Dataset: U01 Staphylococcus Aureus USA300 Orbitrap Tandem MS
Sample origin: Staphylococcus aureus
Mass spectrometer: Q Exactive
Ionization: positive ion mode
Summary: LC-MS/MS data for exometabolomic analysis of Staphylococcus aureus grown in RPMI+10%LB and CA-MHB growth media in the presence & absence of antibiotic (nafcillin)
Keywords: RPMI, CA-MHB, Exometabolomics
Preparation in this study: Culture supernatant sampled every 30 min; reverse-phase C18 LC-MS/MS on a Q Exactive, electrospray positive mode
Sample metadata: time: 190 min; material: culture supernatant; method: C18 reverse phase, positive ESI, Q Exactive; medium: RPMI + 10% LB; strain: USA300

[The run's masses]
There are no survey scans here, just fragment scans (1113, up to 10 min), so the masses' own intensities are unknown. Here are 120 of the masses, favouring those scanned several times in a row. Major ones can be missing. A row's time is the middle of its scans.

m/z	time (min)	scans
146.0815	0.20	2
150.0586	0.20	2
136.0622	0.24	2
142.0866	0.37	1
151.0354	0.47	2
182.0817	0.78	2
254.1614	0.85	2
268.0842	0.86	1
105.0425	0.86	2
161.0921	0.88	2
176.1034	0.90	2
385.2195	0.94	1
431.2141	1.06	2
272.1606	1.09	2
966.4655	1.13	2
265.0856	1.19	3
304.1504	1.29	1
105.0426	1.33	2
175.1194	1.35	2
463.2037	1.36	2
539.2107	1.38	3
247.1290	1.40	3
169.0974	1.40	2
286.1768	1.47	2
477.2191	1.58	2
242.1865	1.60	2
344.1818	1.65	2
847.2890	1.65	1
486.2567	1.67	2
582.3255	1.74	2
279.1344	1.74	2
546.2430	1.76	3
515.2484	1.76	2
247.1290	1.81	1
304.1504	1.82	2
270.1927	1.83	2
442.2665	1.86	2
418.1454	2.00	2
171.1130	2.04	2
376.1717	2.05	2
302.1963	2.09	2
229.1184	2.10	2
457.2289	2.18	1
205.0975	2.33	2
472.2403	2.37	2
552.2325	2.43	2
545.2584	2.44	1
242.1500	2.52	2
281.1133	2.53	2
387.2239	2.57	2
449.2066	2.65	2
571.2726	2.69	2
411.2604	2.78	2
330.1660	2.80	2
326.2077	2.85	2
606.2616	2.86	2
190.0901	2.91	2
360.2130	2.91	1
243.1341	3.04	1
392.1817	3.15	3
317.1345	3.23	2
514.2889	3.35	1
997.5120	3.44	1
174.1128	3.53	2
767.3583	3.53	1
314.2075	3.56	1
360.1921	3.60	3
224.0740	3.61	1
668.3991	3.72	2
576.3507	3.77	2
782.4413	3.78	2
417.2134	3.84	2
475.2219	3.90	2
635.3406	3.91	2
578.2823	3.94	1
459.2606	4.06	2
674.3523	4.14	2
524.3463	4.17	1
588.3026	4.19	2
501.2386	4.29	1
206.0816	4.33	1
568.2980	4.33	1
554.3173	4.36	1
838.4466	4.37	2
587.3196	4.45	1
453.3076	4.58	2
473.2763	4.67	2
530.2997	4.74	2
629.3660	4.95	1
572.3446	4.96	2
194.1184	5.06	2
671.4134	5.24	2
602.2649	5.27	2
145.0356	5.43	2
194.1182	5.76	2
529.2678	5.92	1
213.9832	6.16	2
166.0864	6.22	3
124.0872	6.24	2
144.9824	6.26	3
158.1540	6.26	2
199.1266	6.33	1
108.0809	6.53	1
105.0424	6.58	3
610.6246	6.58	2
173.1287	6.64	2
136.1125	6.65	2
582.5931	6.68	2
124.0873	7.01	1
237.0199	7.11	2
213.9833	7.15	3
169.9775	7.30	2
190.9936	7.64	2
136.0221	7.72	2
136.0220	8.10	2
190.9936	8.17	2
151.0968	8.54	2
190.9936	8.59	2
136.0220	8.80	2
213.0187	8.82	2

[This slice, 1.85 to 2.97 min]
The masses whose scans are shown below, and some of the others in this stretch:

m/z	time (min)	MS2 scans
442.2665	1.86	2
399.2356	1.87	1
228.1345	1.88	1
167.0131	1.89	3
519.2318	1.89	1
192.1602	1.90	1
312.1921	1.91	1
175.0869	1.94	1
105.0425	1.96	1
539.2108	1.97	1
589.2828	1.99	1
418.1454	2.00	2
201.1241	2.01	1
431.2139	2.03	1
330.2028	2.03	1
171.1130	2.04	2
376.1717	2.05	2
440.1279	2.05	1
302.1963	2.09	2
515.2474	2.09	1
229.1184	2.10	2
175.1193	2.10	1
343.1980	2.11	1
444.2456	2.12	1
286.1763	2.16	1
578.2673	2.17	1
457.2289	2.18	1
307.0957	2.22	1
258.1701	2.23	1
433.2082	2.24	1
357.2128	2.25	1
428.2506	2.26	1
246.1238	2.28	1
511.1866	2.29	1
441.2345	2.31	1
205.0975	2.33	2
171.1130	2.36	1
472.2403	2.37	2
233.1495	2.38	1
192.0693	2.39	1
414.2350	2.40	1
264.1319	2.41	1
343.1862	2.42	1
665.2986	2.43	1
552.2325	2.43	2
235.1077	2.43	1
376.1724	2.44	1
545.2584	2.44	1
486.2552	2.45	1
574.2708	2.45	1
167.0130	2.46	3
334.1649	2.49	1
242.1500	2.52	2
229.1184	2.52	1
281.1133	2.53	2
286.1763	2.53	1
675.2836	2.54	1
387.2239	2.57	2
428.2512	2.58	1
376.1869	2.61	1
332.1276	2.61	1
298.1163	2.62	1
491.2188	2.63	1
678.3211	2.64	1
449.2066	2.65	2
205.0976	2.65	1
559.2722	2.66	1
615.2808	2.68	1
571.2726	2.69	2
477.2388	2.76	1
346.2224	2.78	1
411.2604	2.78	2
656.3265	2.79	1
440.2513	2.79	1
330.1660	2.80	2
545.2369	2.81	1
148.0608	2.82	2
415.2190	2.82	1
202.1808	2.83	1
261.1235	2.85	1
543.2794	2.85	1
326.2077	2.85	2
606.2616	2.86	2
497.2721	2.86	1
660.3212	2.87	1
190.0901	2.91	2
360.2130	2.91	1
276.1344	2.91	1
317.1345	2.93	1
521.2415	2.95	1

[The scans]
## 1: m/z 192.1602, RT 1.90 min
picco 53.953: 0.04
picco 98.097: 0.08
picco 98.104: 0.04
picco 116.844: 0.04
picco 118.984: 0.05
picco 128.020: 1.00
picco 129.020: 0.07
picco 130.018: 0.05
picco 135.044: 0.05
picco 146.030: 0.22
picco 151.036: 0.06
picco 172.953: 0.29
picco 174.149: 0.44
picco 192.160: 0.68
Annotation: Tentative composition C9H22NO3+. The call may need more than this one scan. Much of the strong signal is not assigned to this ion.

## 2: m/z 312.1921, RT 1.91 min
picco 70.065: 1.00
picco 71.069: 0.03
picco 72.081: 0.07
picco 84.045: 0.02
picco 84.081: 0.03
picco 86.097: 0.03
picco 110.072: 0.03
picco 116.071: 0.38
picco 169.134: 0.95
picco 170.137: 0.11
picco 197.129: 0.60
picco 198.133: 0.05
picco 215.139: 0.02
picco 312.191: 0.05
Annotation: Tentatively Pro-Val-Pro, CC(C)C(NC(=O)C1CCCN1)C(=O)N1CCCC1C(=O)O or a related isomer (C15H25N3O4, [M+H]+). Estimated probability 0.62.
Fragment ions:
m/z 70.065 C4H8N+
m/z 72.081 C4H10N+
m/z 116.071 C5H10NO2+
m/z 169.134 C9H17N2O+
m/z 197.129 C10H17N2O2+
m/z 312.191 precursor

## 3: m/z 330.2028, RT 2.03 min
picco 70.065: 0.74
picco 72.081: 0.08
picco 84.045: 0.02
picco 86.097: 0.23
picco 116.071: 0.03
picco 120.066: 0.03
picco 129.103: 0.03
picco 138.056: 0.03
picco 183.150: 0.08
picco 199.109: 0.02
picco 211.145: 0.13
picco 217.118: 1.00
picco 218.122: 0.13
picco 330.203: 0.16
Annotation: Tentatively Ile-Pro-Thr, CCC(C)C(N)C(=O)N1CCCC1C(=O)NC(C(=O)O)C(C)O or a related isomer (C15H27N3O5, [M+H]+). Estimated probability 0.60.
Fragment ions:
m/z 70.065 C4H8N+
m/z 72.081 C4H10N+
m/z 86.097 C5H12N+
m/z 183.150 C10H19N2O+
m/z 211.145 C11H19N2O2+
m/z 217.118 C9H17N2O4+
m/z 330.203 precursor

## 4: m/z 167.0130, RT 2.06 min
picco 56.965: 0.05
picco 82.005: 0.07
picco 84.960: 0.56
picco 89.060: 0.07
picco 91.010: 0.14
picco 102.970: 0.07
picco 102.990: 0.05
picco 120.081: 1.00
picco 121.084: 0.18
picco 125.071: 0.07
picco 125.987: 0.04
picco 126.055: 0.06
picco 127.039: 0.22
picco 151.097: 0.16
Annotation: Unknown.

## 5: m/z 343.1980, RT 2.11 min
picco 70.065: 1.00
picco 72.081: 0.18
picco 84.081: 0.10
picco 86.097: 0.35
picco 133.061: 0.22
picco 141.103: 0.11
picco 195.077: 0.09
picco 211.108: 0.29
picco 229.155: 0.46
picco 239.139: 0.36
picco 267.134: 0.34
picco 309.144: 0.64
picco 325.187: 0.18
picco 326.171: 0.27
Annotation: Tentatively Asn-Pro-Ile, CCC(C)C(NC(=O)C1CCCN1C(=O)C(N)CC(N)=O)C(=O)O or a related isomer (C15H26N4O5, [M+H]+). Estimated probability 0.52.
Fragment ions:
m/z 70.065 C4H8N+
m/z 72.081 C4H10N+
m/z 84.081 C5H10N+
m/z 86.097 C5H12N+
m/z 133.061 C4H9N2O3+
m/z 141.103 C7H13N2O+
m/z 195.077 C9H11N2O3+
m/z 211.108 C10H15N2O3+
m/z 229.155 C11H21N2O3+
m/z 239.139 C12H19N2O3+
m/z 267.134 C13H19N2O4+ (loss of C2H8N2O)
m/z 325.187 C15H25N4O4+ (loss of H2O)
m/z 326.171 C15H24N3O5+ (loss of NH3)
Structure candidates for C15H26N4O5 [M+H]+, most likely first:
Asn-Pro-Ile, CCC(C)C(NC(=O)C1CCCN1C(=O)C(N)CC(N)=O)C(=O)O 14%
Asn-Pro-Leu, CC(C)CC(NC(=O)C1CCCN1C(=O)C(N)CC(N)=O)C(=O)O 8%
something else 78%

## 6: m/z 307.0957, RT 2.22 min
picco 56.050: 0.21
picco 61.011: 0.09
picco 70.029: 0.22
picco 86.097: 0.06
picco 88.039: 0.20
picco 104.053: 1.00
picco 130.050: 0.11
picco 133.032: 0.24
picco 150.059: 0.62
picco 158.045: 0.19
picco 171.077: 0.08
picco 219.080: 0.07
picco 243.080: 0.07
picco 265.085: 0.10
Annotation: Tentatively CSCCC(NC(=O)C(CC(=O)O)NC(C)=O)C(=O)O or a related isomer (C11H18N2O6S, [M+H]+). Estimated probability 0.67.
Fragment ions:
m/z 56.050 C3H6N+
m/z 61.011 C2H5S+
m/z 70.029 C3H4NO+
m/z 86.097 C5H12N+
m/z 88.039 C3H6NO2+
m/z 104.053 C4H10NS+
m/z 130.050 C5H8NO3+
m/z 133.032 C5H9O2S+
m/z 150.059 C5H12NO2S+
m/z 158.045 C6H8NO4+
m/z 171.077 C7H11N2O3+
m/z 219.080 C8H15N2O3S+ (loss of C3H4O3)
m/z 243.080 C10H15N2O3S+ (loss of CH2O2 + H2O)
m/z 265.085 C9H17N2O5S+ (loss of C2H2O)

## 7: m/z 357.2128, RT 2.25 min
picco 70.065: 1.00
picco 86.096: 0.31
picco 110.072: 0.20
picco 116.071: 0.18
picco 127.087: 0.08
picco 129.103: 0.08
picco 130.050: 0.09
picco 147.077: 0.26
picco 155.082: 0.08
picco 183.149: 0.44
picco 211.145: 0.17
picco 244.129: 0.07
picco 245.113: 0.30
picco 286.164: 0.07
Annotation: Ion C16H29N4O5+, likely [M+H]+ of C16H28N4O5; structure open. Estimated probability 0.92.
Fragment ions:
m/z 70.065 C4H8N+
m/z 86.096 C5H12N+
m/z 110.072 C5H8N3+
m/z 116.071 C5H10NO2+
m/z 127.087 C6H11N2O+
m/z 129.103 C6H13N2O+
m/z 130.050 C5H8NO3+
m/z 147.077 C5H11N2O3+
m/z 155.082 C7H11N2O2+
m/z 183.149 C10H19N2O+
m/z 211.145 C11H19N2O2+
m/z 244.129 C10H18N3O4+
m/z 245.113 C10H17N2O5+
Structure candidates for C16H28N4O5 [M+H]+, most likely first:
Leu-Pro-Gln, CC(C)CC(N)C(=O)N1CCCC1C(=O)NC(CCC(N)=O)C(=O)O 24%
Ile-Pro-Gln, CCC(C)C(N)C(=O)N1CCCC1C(=O)NC(CCC(N)=O)C(=O)O 15%
something else 61%

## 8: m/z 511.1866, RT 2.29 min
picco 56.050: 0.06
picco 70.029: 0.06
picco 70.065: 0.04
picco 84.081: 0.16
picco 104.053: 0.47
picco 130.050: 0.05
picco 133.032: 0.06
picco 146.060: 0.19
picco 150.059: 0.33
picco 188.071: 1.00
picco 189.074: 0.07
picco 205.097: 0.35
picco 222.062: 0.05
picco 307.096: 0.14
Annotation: Tentative composition C22H31N4O8S+. Estimated probability 0.51.
Fragment ions:
m/z 56.050 C3H6N+
m/z 70.029 C3H4NO+
m/z 70.065 C4H8N+
m/z 84.081 C5H10N+
m/z 104.053 C4H10NS+
m/z 130.050 C5H8NO3+
m/z 133.032 C5H9O2S+
m/z 146.060 C9H8NO+
m/z 150.059 C5H12NO2S+
m/z 188.071 C11H10NO2+
m/z 205.097 C11H13N2O2+
m/z 222.062 C7H12NO7+

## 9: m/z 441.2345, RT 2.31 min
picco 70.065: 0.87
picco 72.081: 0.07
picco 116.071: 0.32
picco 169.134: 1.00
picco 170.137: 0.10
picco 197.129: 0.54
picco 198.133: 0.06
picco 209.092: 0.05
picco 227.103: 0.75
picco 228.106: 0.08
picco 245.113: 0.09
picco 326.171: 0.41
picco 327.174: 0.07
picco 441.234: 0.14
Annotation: Ion C20H33N4O7+, likely [M+H]+ of C20H32N4O7; structure open. Estimated probability 0.98.
Fragment ions:
m/z 70.065 C4H8N+
m/z 72.081 C4H10N+
m/z 116.071 C5H10NO2+
m/z 169.134 C9H17N2O+
m/z 197.129 C10H17N2O2+
m/z 209.092 C10H13N2O3+
m/z 227.103 C10H15N2O4+
m/z 245.113 C10H17N2O5+
m/z 326.171 C15H24N3O5+
m/z 441.234 precursor
Structure candidates for C20H32N4O7 [M+H]+, most likely first:
CC(C)C(NC(=O)C1CCCN1)C(=O)NC(CCC(=O)O)C(=O)N1CCCC1C(=O)O (in silico) 22%
something else 78%

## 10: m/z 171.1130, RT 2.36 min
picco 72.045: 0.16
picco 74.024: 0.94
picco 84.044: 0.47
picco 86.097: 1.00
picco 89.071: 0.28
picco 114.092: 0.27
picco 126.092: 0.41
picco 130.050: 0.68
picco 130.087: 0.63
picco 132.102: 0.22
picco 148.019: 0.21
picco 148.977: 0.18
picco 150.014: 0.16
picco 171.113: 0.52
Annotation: Ion formula C8H15N2O2+; adduct and structure open. Estimated probability 0.91.
Fragment ions:
m/z 72.045 C3H6NO+ (loss of C5H9NO)
m/z 74.024 C2H4NO2+ (loss of C6H11N)
m/z 84.044 C4H6NO+ (loss of C4H9NO)
m/z 86.097 C5H12N+ (loss of C3H3NO2)
m/z 89.071 C3H9N2O+ (loss of C5H6O)
m/z 114.092 C6H12NO+ (loss of C2H3NO)
m/z 126.092 C7H12NO+ (loss of CH3NO)
m/z 130.087 C6H12NO2+ (loss of C2H3N)
m/z 132.102 C6H14NO2+ (loss of C2HN)
m/z 171.113 precursor

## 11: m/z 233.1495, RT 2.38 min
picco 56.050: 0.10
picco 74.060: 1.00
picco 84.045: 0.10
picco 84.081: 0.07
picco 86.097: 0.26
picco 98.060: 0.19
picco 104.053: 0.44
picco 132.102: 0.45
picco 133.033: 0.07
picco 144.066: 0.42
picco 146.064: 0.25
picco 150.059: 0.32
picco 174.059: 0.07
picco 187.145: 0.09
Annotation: Ion C10H21N2O4+, likely [M+H]+ of C10H20N2O4; structure open. Estimated probability 0.76.
Fragment ions:
m/z 56.050 C3H6N+
m/z 74.060 C3H8NO+
m/z 84.045 C4H6NO+
m/z 84.081 C5H10N+
m/z 86.097 C5H12N+
m/z 98.060 C5H8NO+
m/z 132.102 C6H14NO2+
m/z 144.066 C6H10NO3+ (loss of C4H11NO)
m/z 187.145 C9H19N2O2+ (loss of CH2O2)

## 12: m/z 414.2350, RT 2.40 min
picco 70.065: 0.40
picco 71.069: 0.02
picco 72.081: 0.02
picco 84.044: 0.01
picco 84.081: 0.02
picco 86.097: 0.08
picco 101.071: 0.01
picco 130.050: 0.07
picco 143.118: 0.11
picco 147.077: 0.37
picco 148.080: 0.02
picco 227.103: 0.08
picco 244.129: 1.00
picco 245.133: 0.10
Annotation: Ion C18H32N5O6+, likely [M+H]+ of C18H31N5O6; structure open. Estimated probability 1.00.
Fragment ions:
m/z 70.065 C4H8N+
m/z 86.097 C5H12N+
m/z 130.050 C5H8NO3+
m/z 143.118 C7H15N2O+
m/z 147.077 C5H11N2O3+
m/z 227.103 C10H15N2O4+
m/z 244.129 C10H18N3O4+
Structure candidates for C18H31N5O6 [M+H]+, most likely first:
CC(C)CC(NC(=O)CN)C(=O)N1CCCC1C(=O)NC(CCC(N)=O)C(=O)O (in silico) 6%
CCC(C)C(NC(=O)CN)C(=O)N1CCCC1C(=O)NC(CCC(N)=O)C(=O)O (in silico) 5%
something else 89%

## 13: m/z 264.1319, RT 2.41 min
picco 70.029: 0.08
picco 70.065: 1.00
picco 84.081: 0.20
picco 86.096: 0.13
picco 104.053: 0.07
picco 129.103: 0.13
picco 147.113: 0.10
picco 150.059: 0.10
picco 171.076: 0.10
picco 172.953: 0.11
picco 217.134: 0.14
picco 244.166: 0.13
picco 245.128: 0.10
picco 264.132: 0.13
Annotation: Tentatively CC(C)CC1NC(=O)C(CCC(N)=O)NC1=O or a related isomer (C11H19N3O3, [M+Na]+). Another ion of the same compound would help confirm this. Estimated probability 0.59.
Fragment ions:
m/z 70.029 C3H4NO+
m/z 70.065 C4H8N+
m/z 84.081 C5H10N+
m/z 86.096 C5H12N+
m/z 129.103 C6H13N2O+
m/z 147.113 C6H15N2O2+
m/z 171.076 C7H11N2O3+ (loss of C4H8NNa)
m/z 264.132 precursor

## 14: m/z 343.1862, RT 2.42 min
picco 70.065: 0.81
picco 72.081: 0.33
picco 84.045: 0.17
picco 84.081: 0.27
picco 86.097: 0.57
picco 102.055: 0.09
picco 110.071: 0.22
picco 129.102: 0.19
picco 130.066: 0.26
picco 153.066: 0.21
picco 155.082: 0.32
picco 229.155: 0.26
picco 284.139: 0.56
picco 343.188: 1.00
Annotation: Ion C17H23N6O2+, likely [M+H]+ of C17H22N6O2; structure open. Estimated probability 0.71.
Fragment ions:
m/z 70.065 C4H8N+
m/z 72.081 C4H10N+
m/z 84.045 C4H6NO+
m/z 84.081 C5H10N+
m/z 86.097 C5H12N+
m/z 102.055 C4H8NO2+
m/z 110.071 C5H8N3+
m/z 129.102 C6H13N2O+
m/z 130.066 C9H8N+
m/z 153.066 C7H9N2O2+
m/z 155.082 C7H11N2O2+
m/z 284.139 C16H18N3O2+ (loss of CH5N3)
m/z 343.188 precursor
Structure candidates for C17H22N6O2 [M+H]+, most likely first:
NC(N)=NCCCC1NC(=O)C(Cc2c[nH]c3ccccc23)NC1=O 40%
something else 60%

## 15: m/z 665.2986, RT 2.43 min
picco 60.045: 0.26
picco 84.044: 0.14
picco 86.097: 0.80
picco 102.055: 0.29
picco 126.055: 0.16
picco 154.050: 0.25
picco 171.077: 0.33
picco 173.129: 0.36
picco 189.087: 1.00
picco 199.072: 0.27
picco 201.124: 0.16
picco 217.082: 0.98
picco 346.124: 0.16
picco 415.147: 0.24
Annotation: Ion C26H45N6O14+, likely [M+H]+ of C26H44N6O14; structure open. Estimated probability 0.95.
Fragment ions:
m/z 60.045 C2H6NO+
m/z 84.044 C4H6NO+
m/z 86.097 C5H12N+
m/z 102.055 C4H8NO2+
m/z 126.055 C6H8NO2+
m/z 154.050 C7H8NO3+
m/z 171.077 C7H11N2O3+
m/z 173.129 C8H17N2O2+
m/z 189.087 C7H13N2O4+
m/z 201.124 C9H17N2O3+
m/z 217.082 C8H13N2O5+

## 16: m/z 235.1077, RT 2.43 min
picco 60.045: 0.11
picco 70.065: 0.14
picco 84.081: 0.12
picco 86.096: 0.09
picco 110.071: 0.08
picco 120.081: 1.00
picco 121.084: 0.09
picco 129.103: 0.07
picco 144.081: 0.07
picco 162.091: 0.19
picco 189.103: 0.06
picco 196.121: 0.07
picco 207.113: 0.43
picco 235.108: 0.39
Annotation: Tentatively CYCLO(-PHE-SER), O=C1NC(Cc2ccccc2)C(=O)NC1CO or a related isomer (C12H14N2O3, [M+H]+). Estimated probability 0.59. Class: Carboxylic acids and derivatives.
Fragment ions:
m/z 60.045 C2H6NO+
m/z 70.065 C4H8N+
m/z 84.081 C5H10N+
m/z 120.081 C8H10N+
m/z 144.081 C10H10N+ (loss of C2H5NO3)
m/z 162.091 C10H12NO+ (loss of C2H3NO2)
m/z 189.103 C11H13N2O+ (loss of CH2O2)
m/z 207.113 C11H15N2O2+ (loss of CO)
m/z 235.108 precursor

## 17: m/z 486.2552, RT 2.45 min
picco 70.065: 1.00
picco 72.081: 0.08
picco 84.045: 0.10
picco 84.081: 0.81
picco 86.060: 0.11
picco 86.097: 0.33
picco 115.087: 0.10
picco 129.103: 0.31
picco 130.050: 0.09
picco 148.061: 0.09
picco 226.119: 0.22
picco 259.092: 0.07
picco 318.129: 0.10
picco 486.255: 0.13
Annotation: Ion C21H36N5O8+, likely [M+H]+ of C21H35N5O8; structure open. Estimated probability 0.92.
Fragment ions:
m/z 70.065 C4H8N+
m/z 72.081 C4H10N+
m/z 84.045 C4H6NO+
m/z 84.081 C5H10N+
m/z 86.060 C4H8NO+
m/z 86.097 C5H12N+
m/z 115.087 C5H11N2O+
m/z 129.103 C6H13N2O+
m/z 130.050 C5H8NO3+
m/z 148.061 C5H10NO4+
m/z 226.119 C10H16N3O3+
m/z 259.092 C10H15N2O6+
m/z 318.129 C12H20N3O7+
m/z 486.255 precursor

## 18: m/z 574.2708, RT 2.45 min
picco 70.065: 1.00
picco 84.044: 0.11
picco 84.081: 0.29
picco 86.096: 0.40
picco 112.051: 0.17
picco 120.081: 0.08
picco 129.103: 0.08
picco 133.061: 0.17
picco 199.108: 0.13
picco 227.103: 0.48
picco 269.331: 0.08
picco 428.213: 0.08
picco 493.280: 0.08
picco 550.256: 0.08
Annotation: Candidate ion formulas, none certain: C36H36N3O4+ 0.14. Small ions: 129.103 C6H13N2O+, 120.081 C8H10N+, 112.051 C4H6N3O+, 86.096 C5H12N+, 84.081 C5H10N+, 84.044 C4H6NO+, 70.065 C4H8N+. Commonly read as 86.096 (leucine or isoleucine immonium), 84.081 (lysine or pipecolate immonium), 70.065 (proline immonium), though other structures fit.

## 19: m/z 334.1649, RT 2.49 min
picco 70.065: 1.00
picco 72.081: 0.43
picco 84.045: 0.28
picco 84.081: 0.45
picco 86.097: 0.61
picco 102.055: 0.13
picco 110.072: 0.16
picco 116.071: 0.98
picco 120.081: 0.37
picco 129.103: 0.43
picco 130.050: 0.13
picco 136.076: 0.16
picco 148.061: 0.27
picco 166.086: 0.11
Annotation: Small ions: 136.076 C8H10NO+, 130.050 C5H8NO3+, 129.103 C6H13N2O+, 120.081 C8H10N+, 116.071 C5H10NO2+, 110.072 C5H8N3+, 102.055 C4H8NO2+, 86.097 C5H12N+, 84.081 C5H10N+, 84.045 C4H6NO+, 72.081 C4H10N+, 70.065 C4H8N+. Commonly read as 136.076 (tyrosine immonium), 120.081 (phenylalanine immonium), 110.072 (histidine immonium), though other structures fit.

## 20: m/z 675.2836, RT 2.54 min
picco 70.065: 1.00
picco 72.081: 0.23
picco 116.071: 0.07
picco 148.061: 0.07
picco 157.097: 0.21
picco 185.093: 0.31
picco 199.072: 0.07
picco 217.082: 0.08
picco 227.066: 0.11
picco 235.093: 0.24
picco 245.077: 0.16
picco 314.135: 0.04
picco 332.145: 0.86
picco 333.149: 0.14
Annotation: Ion formula C27H43N6O14+; adduct and structure open. Estimated probability 0.92.
Fragment ions:
m/z 70.065 C4H8N+
m/z 72.081 C4H10N+
m/z 116.071 C5H10NO2+
m/z 148.061 C5H10NO4+
m/z 157.097 C7H13N2O2+
m/z 185.093 C8H13N2O3+
m/z 199.072 C8H11N2O4+
m/z 217.082 C8H13N2O5+
m/z 227.066 C9H11N2O5+
m/z 235.093 C8H15N2O6+
m/z 245.077 C9H13N2O6+
m/z 314.135 C13H20N3O6+

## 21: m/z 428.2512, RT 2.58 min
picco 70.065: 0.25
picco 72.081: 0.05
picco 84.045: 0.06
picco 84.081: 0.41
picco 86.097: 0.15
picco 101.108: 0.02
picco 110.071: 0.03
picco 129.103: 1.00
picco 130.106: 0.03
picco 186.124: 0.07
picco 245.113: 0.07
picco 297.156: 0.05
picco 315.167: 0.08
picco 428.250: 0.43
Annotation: Tentative composition C19H34N5O6+. Another ion of the same compound would help confirm this. Estimated probability 0.74.
Fragment ions:
m/z 70.065 C4H8N+
m/z 72.081 C4H10N+
m/z 84.045 C4H6NO+
m/z 84.081 C5H10N+
m/z 86.097 C5H12N+
m/z 129.103 C6H13N2O+
m/z 186.124 C8H16N3O2+
m/z 245.113 C10H17N2O5+
m/z 297.156 C13H21N4O4+
m/z 315.167 C13H23N4O5+
m/z 428.250 precursor

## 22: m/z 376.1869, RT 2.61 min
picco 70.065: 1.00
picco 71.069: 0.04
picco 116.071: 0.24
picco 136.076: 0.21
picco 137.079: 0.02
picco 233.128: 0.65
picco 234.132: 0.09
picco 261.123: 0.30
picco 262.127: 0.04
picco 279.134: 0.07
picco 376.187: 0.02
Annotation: Ion C19H26N3O5+, likely [M+H]+ of C19H25N3O5; structure open. Estimated probability 1.00.
Fragment ions:
m/z 70.065 C4H8N+
m/z 116.071 C5H10NO2+
m/z 136.076 C8H10NO+
m/z 233.128 C13H17N2O2+
m/z 261.123 C14H17N2O3+
m/z 279.134 C14H19N2O4+ (loss of C5H7NO)
m/z 376.187 precursor
Structure candidates for C19H25N3O5 [M+H]+, most likely first:
Pro-Tyr-Pro, O=C(NC(Cc1ccc(O)cc1)C(=O)N1CCCC1C(=O)O)C1CCCN1 46%
Tyr-Pro-Pro, NC(Cc1ccc(O)cc1)C(=O)N1CCCC1C(=O)N1CCCC1C(=O)O 6%
something else 48%

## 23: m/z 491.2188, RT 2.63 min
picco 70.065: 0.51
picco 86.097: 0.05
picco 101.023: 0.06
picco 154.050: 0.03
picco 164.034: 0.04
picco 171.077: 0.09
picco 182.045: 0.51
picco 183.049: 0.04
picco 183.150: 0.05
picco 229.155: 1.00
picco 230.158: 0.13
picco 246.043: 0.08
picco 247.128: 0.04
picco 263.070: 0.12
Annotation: Ion formula C20H35N4O8S+; adduct and structure open. Estimated probability 1.00.
Fragment ions:
m/z 70.065 C4H8N+
m/z 86.097 C5H12N+
m/z 101.023 C4H5O3+
m/z 164.034 C8H6NO3+
m/z 171.077 C7H11N2O3+
m/z 182.045 C8H8NO4+
m/z 183.150 C10H19N2O+
m/z 229.155 C11H21N2O3+
m/z 246.043 C9H12NO5S+
m/z 247.128 C10H19N2O5+

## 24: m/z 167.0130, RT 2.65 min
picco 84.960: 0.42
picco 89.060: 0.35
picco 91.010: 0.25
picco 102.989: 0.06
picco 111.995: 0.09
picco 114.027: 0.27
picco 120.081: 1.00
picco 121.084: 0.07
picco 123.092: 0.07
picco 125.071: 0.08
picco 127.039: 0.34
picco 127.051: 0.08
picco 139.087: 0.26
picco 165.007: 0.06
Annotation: Unknown.

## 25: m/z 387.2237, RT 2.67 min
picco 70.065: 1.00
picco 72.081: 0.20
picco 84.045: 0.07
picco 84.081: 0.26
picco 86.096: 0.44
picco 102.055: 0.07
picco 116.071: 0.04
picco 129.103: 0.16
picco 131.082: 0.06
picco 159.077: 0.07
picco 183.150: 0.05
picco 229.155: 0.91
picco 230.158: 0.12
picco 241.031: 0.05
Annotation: Ion C17H31N4O6+, likely [M+H]+ of C17H30N4O6; structure open. Estimated probability 0.99.
Fragment ions:
m/z 70.065 C4H8N+
m/z 72.081 C4H10N+
m/z 84.045 C4H6NO+
m/z 84.081 C5H10N+
m/z 86.096 C5H12N+
m/z 102.055 C4H8NO2+
m/z 116.071 C5H10NO2+
m/z 129.103 C6H13N2O+
m/z 131.082 C5H11N2O2+
m/z 159.077 C6H11N2O3+
m/z 183.150 C10H19N2O+
m/z 229.155 C11H21N2O3+

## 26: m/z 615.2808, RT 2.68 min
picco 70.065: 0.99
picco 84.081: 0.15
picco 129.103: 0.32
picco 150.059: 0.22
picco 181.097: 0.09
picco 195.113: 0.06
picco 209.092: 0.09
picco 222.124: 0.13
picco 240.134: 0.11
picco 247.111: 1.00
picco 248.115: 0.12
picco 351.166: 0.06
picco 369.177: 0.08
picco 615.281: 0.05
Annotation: Ion C26H43N6O9S+, likely [M+H]+ of C26H42N6O9S; structure open. Estimated probability 0.97.
Fragment ions:
m/z 70.065 C4H8N+
m/z 84.081 C5H10N+
m/z 129.103 C6H13N2O+
m/z 150.059 C5H12NO2S+
m/z 181.097 C9H13N2O2+
m/z 195.113 C10H15N2O2+
m/z 209.092 C10H13N2O3+
m/z 222.124 C11H16N3O2+
m/z 240.134 C11H18N3O3+
m/z 369.177 C16H25N4O6+
m/z 615.281 precursor
Structure candidates for C26H42N6O9S [M+H]+, most likely first:
CSCCC(NC(=O)C1CCCN1C(=O)C(CCC(=O)O)NC(=O)C(CCCCN)NC(=O)C1CCC(=O)N1)C(=O)O (in silico) 21%
something else 79%

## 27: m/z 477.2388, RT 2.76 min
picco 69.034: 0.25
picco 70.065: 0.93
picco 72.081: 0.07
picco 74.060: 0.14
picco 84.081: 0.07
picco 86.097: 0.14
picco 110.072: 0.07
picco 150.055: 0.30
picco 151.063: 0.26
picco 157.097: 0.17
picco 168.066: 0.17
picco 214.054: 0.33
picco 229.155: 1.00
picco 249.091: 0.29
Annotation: Ion C20H37N4O7S+, likely [M+H]+ of C20H36N4O7S; structure open. Estimated probability 0.96.
Fragment ions:
m/z 69.034 C4H5O+
m/z 70.065 C4H8N+
m/z 72.081 C4H10N+
m/z 74.060 C3H8NO+
m/z 84.081 C5H10N+
m/z 86.097 C5H12N+
m/z 110.072 C5H8N3+
m/z 150.055 C8H8NO2+
m/z 151.063 C8H9NO2+•
m/z 157.097 C7H13N2O2+
m/z 168.066 C8H10NO3+
m/z 214.054 C9H12NO3S+
m/z 229.155 C11H21N2O3+

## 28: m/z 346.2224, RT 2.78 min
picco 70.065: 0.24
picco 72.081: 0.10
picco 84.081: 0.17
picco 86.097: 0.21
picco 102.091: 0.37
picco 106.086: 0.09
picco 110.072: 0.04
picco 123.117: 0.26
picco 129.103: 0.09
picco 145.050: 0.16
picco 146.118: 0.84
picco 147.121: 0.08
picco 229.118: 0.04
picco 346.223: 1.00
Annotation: Ion C17H32NO6+, likely [M+H]+ of C17H31NO6; structure open. Estimated probability 0.80.
Fragment ions:
m/z 70.065 C4H8N+
m/z 72.081 C4H10N+
m/z 84.081 C5H10N+
m/z 86.097 C5H12N+
m/z 102.091 C5H12NO+
m/z 106.086 C4H12NO2+
m/z 123.117 C9H15+
m/z 145.050 C6H9O4+
m/z 146.118 C7H16NO2+
m/z 346.223 precursor

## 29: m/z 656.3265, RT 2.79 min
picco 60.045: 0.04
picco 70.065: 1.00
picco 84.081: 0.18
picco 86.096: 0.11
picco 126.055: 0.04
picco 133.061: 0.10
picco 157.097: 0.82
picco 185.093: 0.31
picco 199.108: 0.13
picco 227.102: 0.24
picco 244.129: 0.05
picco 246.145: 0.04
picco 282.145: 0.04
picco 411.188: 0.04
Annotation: Tentatively CCC(C)C(NC(=O)C(CCC(=O)O)NC(=O)C1CCCN1C(=O)C1CCCN1C(=O)C(N)CO)C(=O)NC(CC(N)=O)C(=O)O or a related isomer (C28H45N7O11, [M+H]+). Estimated probability 0.52.
Fragment ions:
m/z 60.045 C2H6NO+
m/z 70.065 C4H8N+
m/z 84.081 C5H10N+
m/z 86.096 C5H12N+
m/z 126.055 C6H8NO2+
m/z 133.061 C4H9N2O3+
m/z 157.097 C7H13N2O2+
m/z 185.093 C8H13N2O3+
m/z 199.108 C9H15N2O3+
m/z 227.102 C10H15N2O4+
m/z 244.129 C10H18N3O4+
m/z 246.145 C10H20N3O4+
m/z 282.145 C13H20N3O4+
Structure candidates for C28H45N7O11 [M+H]+, most likely first:
CCC(C)C(NC(=O)C(CCC(=O)O)NC(=O)C1CCCN1C(=O)C1CCCN1C(=O)C(N)CO)C(=O)NC(CC(N)=O)C(=O)O 18%
CC(C)CC(NC(=O)C(CCC(=O)O)NC(=O)C1CCCN1C(=O)C1CCCN1C(=O)C(N)CO)C(=O)NC(CC(N)=O)C(=O)O (in silico) 3%
something else 79%

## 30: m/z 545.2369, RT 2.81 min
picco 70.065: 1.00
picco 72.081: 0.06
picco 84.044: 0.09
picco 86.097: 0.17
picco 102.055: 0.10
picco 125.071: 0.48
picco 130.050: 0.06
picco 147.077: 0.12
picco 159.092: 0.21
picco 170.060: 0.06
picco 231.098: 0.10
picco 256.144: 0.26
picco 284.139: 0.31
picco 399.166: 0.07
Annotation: Ion C25H33N6O8+, likely [M+H]+ of C25H32N6O8; structure open. Estimated probability 0.98. Class: Polypeptides.
Fragment ions:
m/z 70.065 C4H8N+
m/z 72.081 C4H10N+
m/z 84.044 C4H6NO+
m/z 86.097 C5H12N+
m/z 102.055 C4H8NO2+
m/z 125.071 C6H9N2O+
m/z 130.050 C5H8NO3+
m/z 147.077 C5H11N2O3+
m/z 159.092 C10H11N2+
m/z 170.060 C11H8NO+
m/z 231.098 C9H15N2O5+
m/z 256.144 C15H18N3O+
m/z 284.139 C16H18N3O2+
m/z 399.166 C20H23N4O5+
Structure candidates for C25H32N6O8 [M+H]+, most likely first:
NC(=O)CCC(NC(=O)C(CC(=O)O)NC(=O)C(Cc1c[nH]c2ccccc12)NC(=O)C1CCCN1)C(=O)O (in silico) 22%
something else 78%

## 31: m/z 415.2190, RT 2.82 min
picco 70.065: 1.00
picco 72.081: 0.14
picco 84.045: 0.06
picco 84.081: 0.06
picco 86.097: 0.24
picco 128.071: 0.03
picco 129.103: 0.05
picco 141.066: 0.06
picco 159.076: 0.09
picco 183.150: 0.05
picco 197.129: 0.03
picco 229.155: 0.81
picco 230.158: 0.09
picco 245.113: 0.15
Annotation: Ion C18H31N4O7+, likely [M+H]+ of C18H30N4O7; structure open. Estimated probability 0.99.
Fragment ions:
m/z 70.065 C4H8N+
m/z 72.081 C4H10N+
m/z 84.045 C4H6NO+
m/z 84.081 C5H10N+
m/z 86.097 C5H12N+
m/z 129.103 C6H13N2O+
m/z 141.066 C6H9N2O2+
m/z 159.076 C6H11N2O3+
m/z 183.150 C10H19N2O+
m/z 229.155 C11H21N2O3+
m/z 245.113 C10H17N2O5+

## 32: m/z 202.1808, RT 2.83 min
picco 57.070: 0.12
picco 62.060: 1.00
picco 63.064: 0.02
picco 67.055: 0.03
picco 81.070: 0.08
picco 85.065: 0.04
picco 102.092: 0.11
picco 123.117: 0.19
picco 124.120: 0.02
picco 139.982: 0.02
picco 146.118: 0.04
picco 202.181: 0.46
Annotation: [M+H]+ of C11H23NO2. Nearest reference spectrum 4-Hydroxy-1-(2-hydroxyethyl)-2,2,6,6-tetramethylpiperidine, CC1(C)CC(O)CC(C)(C)N1CCO; the fit is partial, so an isomer is as likely.
Fragment ions:
m/z 57.070 C4H9+
m/z 62.060 C2H8NO+
m/z 67.055 C5H7+
m/z 81.070 C6H9+
m/z 85.065 C5H9O+
m/z 102.092 C5H12NO+
m/z 123.117 C9H15+
m/z 146.118 C7H16NO2+ (loss of C4H8)
m/z 202.181 precursor

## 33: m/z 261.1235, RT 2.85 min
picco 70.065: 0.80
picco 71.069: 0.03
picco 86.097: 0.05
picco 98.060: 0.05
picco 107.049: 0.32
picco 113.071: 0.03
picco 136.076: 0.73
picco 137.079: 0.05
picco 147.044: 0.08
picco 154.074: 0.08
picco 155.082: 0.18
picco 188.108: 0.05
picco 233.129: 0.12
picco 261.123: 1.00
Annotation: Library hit: cyclo(tyrosyl-prolyl); C14H16N2O3; [M+H]+; O=C1C(Cc2ccc(O)cc2)N=C(O)C2CCCN12.
Fragment ions:
m/z 70.065 C4H8N+ pyrrolinium (proline/pyrrolidine immonium)
m/z 98.060 C5H8NO+
m/z 107.049 C7H7O+ hydroxybenzyl
m/z 113.071 C5H9N2O+
m/z 136.076 C8H10NO+ tyrosine immonium
m/z 147.044 C9H7O2+
m/z 155.082 C7H11N2O2+ from *C1N=C(O)C2CCCN2C1=O
m/z 188.108 C12H14NO+ (loss of C2H3NO2)
m/z 233.129 C13H17N2O2+ (loss of CO)
m/z 261.123 precursor

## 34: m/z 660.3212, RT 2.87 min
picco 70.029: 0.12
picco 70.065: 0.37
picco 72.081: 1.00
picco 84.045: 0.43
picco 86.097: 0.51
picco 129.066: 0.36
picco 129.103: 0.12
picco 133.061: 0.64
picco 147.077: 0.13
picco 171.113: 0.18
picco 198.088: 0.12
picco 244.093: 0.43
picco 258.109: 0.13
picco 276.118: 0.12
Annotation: Ion C27H46N7O12+, likely [M+H]+ of C27H45N7O12; structure open. Estimated probability 0.93.
Fragment ions:
m/z 70.029 C3H4NO+
m/z 70.065 C4H8N+
m/z 72.081 C4H10N+
m/z 84.045 C4H6NO+
m/z 86.097 C5H12N+
m/z 129.066 C5H9N2O2+
m/z 129.103 C6H13N2O+
m/z 133.061 C4H9N2O3+
m/z 147.077 C5H11N2O3+
m/z 171.113 C8H15N2O2+
m/z 198.088 C8H12N3O3+
m/z 244.093 C9H14N3O5+
m/z 258.109 C10H16N3O5+

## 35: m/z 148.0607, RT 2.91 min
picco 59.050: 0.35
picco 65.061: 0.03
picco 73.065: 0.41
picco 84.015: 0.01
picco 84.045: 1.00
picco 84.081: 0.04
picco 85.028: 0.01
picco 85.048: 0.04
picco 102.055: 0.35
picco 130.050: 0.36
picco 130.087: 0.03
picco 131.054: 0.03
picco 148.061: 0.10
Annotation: Likely glutamic acid, NC(CCC(=O)O)C(=O)O (C5H9NO4, [M+H]+). Estimated probability 0.90. Class: Carboxylic acids and derivatives.
Fragment ions:
m/z 59.050 C3H7O+ (loss of C2H3NO3)
m/z 73.065 C4H9O+ (loss of CHNO3)
m/z 84.045 C4H6NO+ (loss of CH2O2 + H2O)
m/z 102.055 C4H8NO2+ (loss of CH2O2)
m/z 130.050 C5H8NO3+ (loss of H2O)
m/z 148.061 precursor
Structure candidates for C5H9NO4 [M+H]+, most likely first:
glutamic acid, NC(CCC(=O)O)C(=O)O 90%
something else 10%

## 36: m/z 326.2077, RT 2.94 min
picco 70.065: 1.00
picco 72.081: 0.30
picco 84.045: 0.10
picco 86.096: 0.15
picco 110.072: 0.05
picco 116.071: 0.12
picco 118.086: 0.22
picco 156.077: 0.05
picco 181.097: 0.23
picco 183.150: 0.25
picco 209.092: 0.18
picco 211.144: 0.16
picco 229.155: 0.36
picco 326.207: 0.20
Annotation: Ion C16H28N3O4+, likely [M+H]+ of C16H27N3O4; structure open. Estimated probability 0.93.
Fragment ions:
m/z 70.065 C4H8N+
m/z 72.081 C4H10N+
m/z 84.045 C4H6NO+
m/z 86.096 C5H12N+
m/z 110.072 C5H8N3+
m/z 116.071 C5H10NO2+
m/z 118.086 C5H12NO2+
m/z 156.077 C6H10N3O2+
m/z 181.097 C9H13N2O2+
m/z 183.150 C10H19N2O+
m/z 209.092 C10H13N2O3+
m/z 211.144 C11H19N2O2+
m/z 229.155 C11H21N2O3+ (loss of C5H7NO)
m/z 326.207 precursor
Structure candidates for C16H27N3O4 [M+H]+, most likely first:
Pro-Ile-Pro, CCC(C)C(NC(=O)C1CCCN1)C(=O)N1CCCC1C(=O)O 39%
Pro-Leu-Pro, CC(C)CC(NC(=O)C1CCCN1)C(=O)N1CCCC1C(=O)O 7%
Ile-Pro-Pro, CCC(C)C(N)C(=O)N1CCCC1C(=O)N1CCCC1C(=O)O 4%
something else 50%

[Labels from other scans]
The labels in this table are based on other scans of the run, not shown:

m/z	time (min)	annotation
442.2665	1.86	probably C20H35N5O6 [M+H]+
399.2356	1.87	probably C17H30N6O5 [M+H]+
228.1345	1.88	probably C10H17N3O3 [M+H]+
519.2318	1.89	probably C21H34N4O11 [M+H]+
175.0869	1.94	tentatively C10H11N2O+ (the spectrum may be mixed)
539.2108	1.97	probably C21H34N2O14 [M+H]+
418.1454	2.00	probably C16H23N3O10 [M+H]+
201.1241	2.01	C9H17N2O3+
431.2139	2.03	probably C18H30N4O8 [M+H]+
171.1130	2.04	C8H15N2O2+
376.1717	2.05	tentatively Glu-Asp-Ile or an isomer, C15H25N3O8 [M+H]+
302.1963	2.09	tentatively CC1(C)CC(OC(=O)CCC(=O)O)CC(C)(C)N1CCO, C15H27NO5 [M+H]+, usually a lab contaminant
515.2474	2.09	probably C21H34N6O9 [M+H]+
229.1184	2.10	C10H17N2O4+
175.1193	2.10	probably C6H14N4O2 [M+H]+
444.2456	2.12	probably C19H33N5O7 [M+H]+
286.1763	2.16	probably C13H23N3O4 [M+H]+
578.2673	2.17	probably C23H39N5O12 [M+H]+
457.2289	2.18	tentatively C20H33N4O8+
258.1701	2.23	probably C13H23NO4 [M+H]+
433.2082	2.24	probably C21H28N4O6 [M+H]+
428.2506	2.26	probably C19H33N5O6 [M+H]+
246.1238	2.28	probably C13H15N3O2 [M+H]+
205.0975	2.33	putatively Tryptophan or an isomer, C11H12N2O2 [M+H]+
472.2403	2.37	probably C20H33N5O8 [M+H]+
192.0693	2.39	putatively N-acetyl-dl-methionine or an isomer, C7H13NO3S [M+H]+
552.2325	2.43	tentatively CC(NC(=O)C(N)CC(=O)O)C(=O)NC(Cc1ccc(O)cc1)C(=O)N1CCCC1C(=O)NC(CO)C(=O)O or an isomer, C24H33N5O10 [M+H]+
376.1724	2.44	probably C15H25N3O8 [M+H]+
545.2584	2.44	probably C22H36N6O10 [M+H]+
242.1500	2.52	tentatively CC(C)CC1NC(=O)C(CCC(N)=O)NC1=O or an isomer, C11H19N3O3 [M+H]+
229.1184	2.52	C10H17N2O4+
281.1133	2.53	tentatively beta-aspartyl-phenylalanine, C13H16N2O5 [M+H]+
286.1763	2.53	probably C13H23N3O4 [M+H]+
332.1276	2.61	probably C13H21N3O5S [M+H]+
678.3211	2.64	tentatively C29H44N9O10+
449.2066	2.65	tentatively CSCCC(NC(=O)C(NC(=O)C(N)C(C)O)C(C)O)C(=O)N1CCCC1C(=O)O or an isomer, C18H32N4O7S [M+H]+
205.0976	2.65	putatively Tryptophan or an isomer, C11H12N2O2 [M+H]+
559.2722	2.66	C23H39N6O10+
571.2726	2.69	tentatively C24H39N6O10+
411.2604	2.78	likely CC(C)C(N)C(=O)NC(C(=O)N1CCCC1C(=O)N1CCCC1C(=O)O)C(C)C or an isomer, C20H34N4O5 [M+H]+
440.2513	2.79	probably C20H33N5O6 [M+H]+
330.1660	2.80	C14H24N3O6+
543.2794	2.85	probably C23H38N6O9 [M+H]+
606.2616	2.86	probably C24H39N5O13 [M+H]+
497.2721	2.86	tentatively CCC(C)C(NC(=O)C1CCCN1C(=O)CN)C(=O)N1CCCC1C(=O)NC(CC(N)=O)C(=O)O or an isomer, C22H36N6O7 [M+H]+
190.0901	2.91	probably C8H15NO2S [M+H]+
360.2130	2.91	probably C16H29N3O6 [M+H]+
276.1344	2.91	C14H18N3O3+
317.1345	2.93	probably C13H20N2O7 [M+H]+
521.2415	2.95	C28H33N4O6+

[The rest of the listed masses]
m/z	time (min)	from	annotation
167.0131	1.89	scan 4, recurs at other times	no label (perhaps background, or a peak's tail)
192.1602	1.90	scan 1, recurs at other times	tentatively C9H22NO3+ (the spectrum may be mixed) (perhaps background, or a peak's tail)
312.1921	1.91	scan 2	tentatively Pro-Val-Pro or an isomer, C15H25N3O4 [M+H]+
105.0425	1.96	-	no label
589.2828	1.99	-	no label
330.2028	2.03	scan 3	tentatively Ile-Pro-Thr or an isomer, C15H27N3O5 [M+H]+
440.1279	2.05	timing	probably [M+Na]+ of the molecule that gives 418.1454 (C16H23N3O10)
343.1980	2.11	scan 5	tentatively Asn-Pro-Ile or an isomer, C15H26N4O5 [M+H]+
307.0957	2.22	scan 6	tentatively CSCCC(NC(=O)C(CC(=O)O)NC(C)=O)C(=O)O or an isomer, C11H18N2O6S [M+H]+
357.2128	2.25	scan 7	probably C16H28N4O5 [M+H]+
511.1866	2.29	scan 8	tentatively C22H31N4O8S+
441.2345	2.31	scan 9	probably C20H32N4O7 [M+H]+
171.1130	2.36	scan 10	C8H15N2O2+
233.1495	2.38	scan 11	probably C10H20N2O4 [M+H]+
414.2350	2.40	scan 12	probably C18H31N5O6 [M+H]+
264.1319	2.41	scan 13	tentatively CC(C)CC1NC(=O)C(CCC(N)=O)NC1=O or an isomer, C11H19N3O3 [M+Na]+
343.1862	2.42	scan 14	probably C17H22N6O2 [M+H]+
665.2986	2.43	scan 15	probably C26H44N6O14 [M+H]+
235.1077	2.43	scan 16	tentatively CYCLO(-PHE-SER) or an isomer, C12H14N2O3 [M+H]+
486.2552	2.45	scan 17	probably C21H35N5O8 [M+H]+
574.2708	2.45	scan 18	no label
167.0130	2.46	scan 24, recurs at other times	no label (perhaps background, or a peak's tail)
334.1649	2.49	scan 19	no label
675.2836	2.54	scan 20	C27H43N6O14+
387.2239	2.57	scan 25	probably C17H30N4O6 [M+H]+
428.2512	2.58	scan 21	tentatively C19H34N5O6+
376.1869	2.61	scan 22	probably C19H25N3O5 [M+H]+
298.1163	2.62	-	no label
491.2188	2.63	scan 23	C20H35N4O8S+
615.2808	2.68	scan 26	probably C26H42N6O9S [M+H]+
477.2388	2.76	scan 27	probably C20H36N4O7S [M+H]+
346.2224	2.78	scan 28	probably C17H31NO6 [M+H]+
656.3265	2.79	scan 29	tentatively CCC(C)C(NC(=O)C(CCC(=O)O)NC(=O)C1CCCN1C(=O)C1CCCN1C(=O)C(N)CO)C(=O)NC(CC(N)=O)C(=O)O or an isomer, C28H45N7O11 [M+H]+
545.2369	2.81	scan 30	probably C25H32N6O8 [M+H]+
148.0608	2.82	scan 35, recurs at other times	likely glutamic acid, C5H9NO4 [M+H]+ (perhaps background, or a peak's tail)
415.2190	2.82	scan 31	probably C18H30N4O7 [M+H]+
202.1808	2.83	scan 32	tentatively 4-Hydroxy-1-(2-hydroxyethyl)-2,2,6,6-tetramethylpiperidine or an isomer, C11H23NO2 [M+H]+, usually a lab contaminant
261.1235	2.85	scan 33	putatively cyclo(tyrosyl-prolyl), C14H16N2O3 [M+H]+
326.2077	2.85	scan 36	probably C16H27N3O4 [M+H]+
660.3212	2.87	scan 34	probably C27H45N7O12 [M+H]+

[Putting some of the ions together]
- At 2.00 min, 2 masses probably come from one molecule, C16H23N3O10: 418.1454 [M+H]+ and 440.1279 [M+Na]+.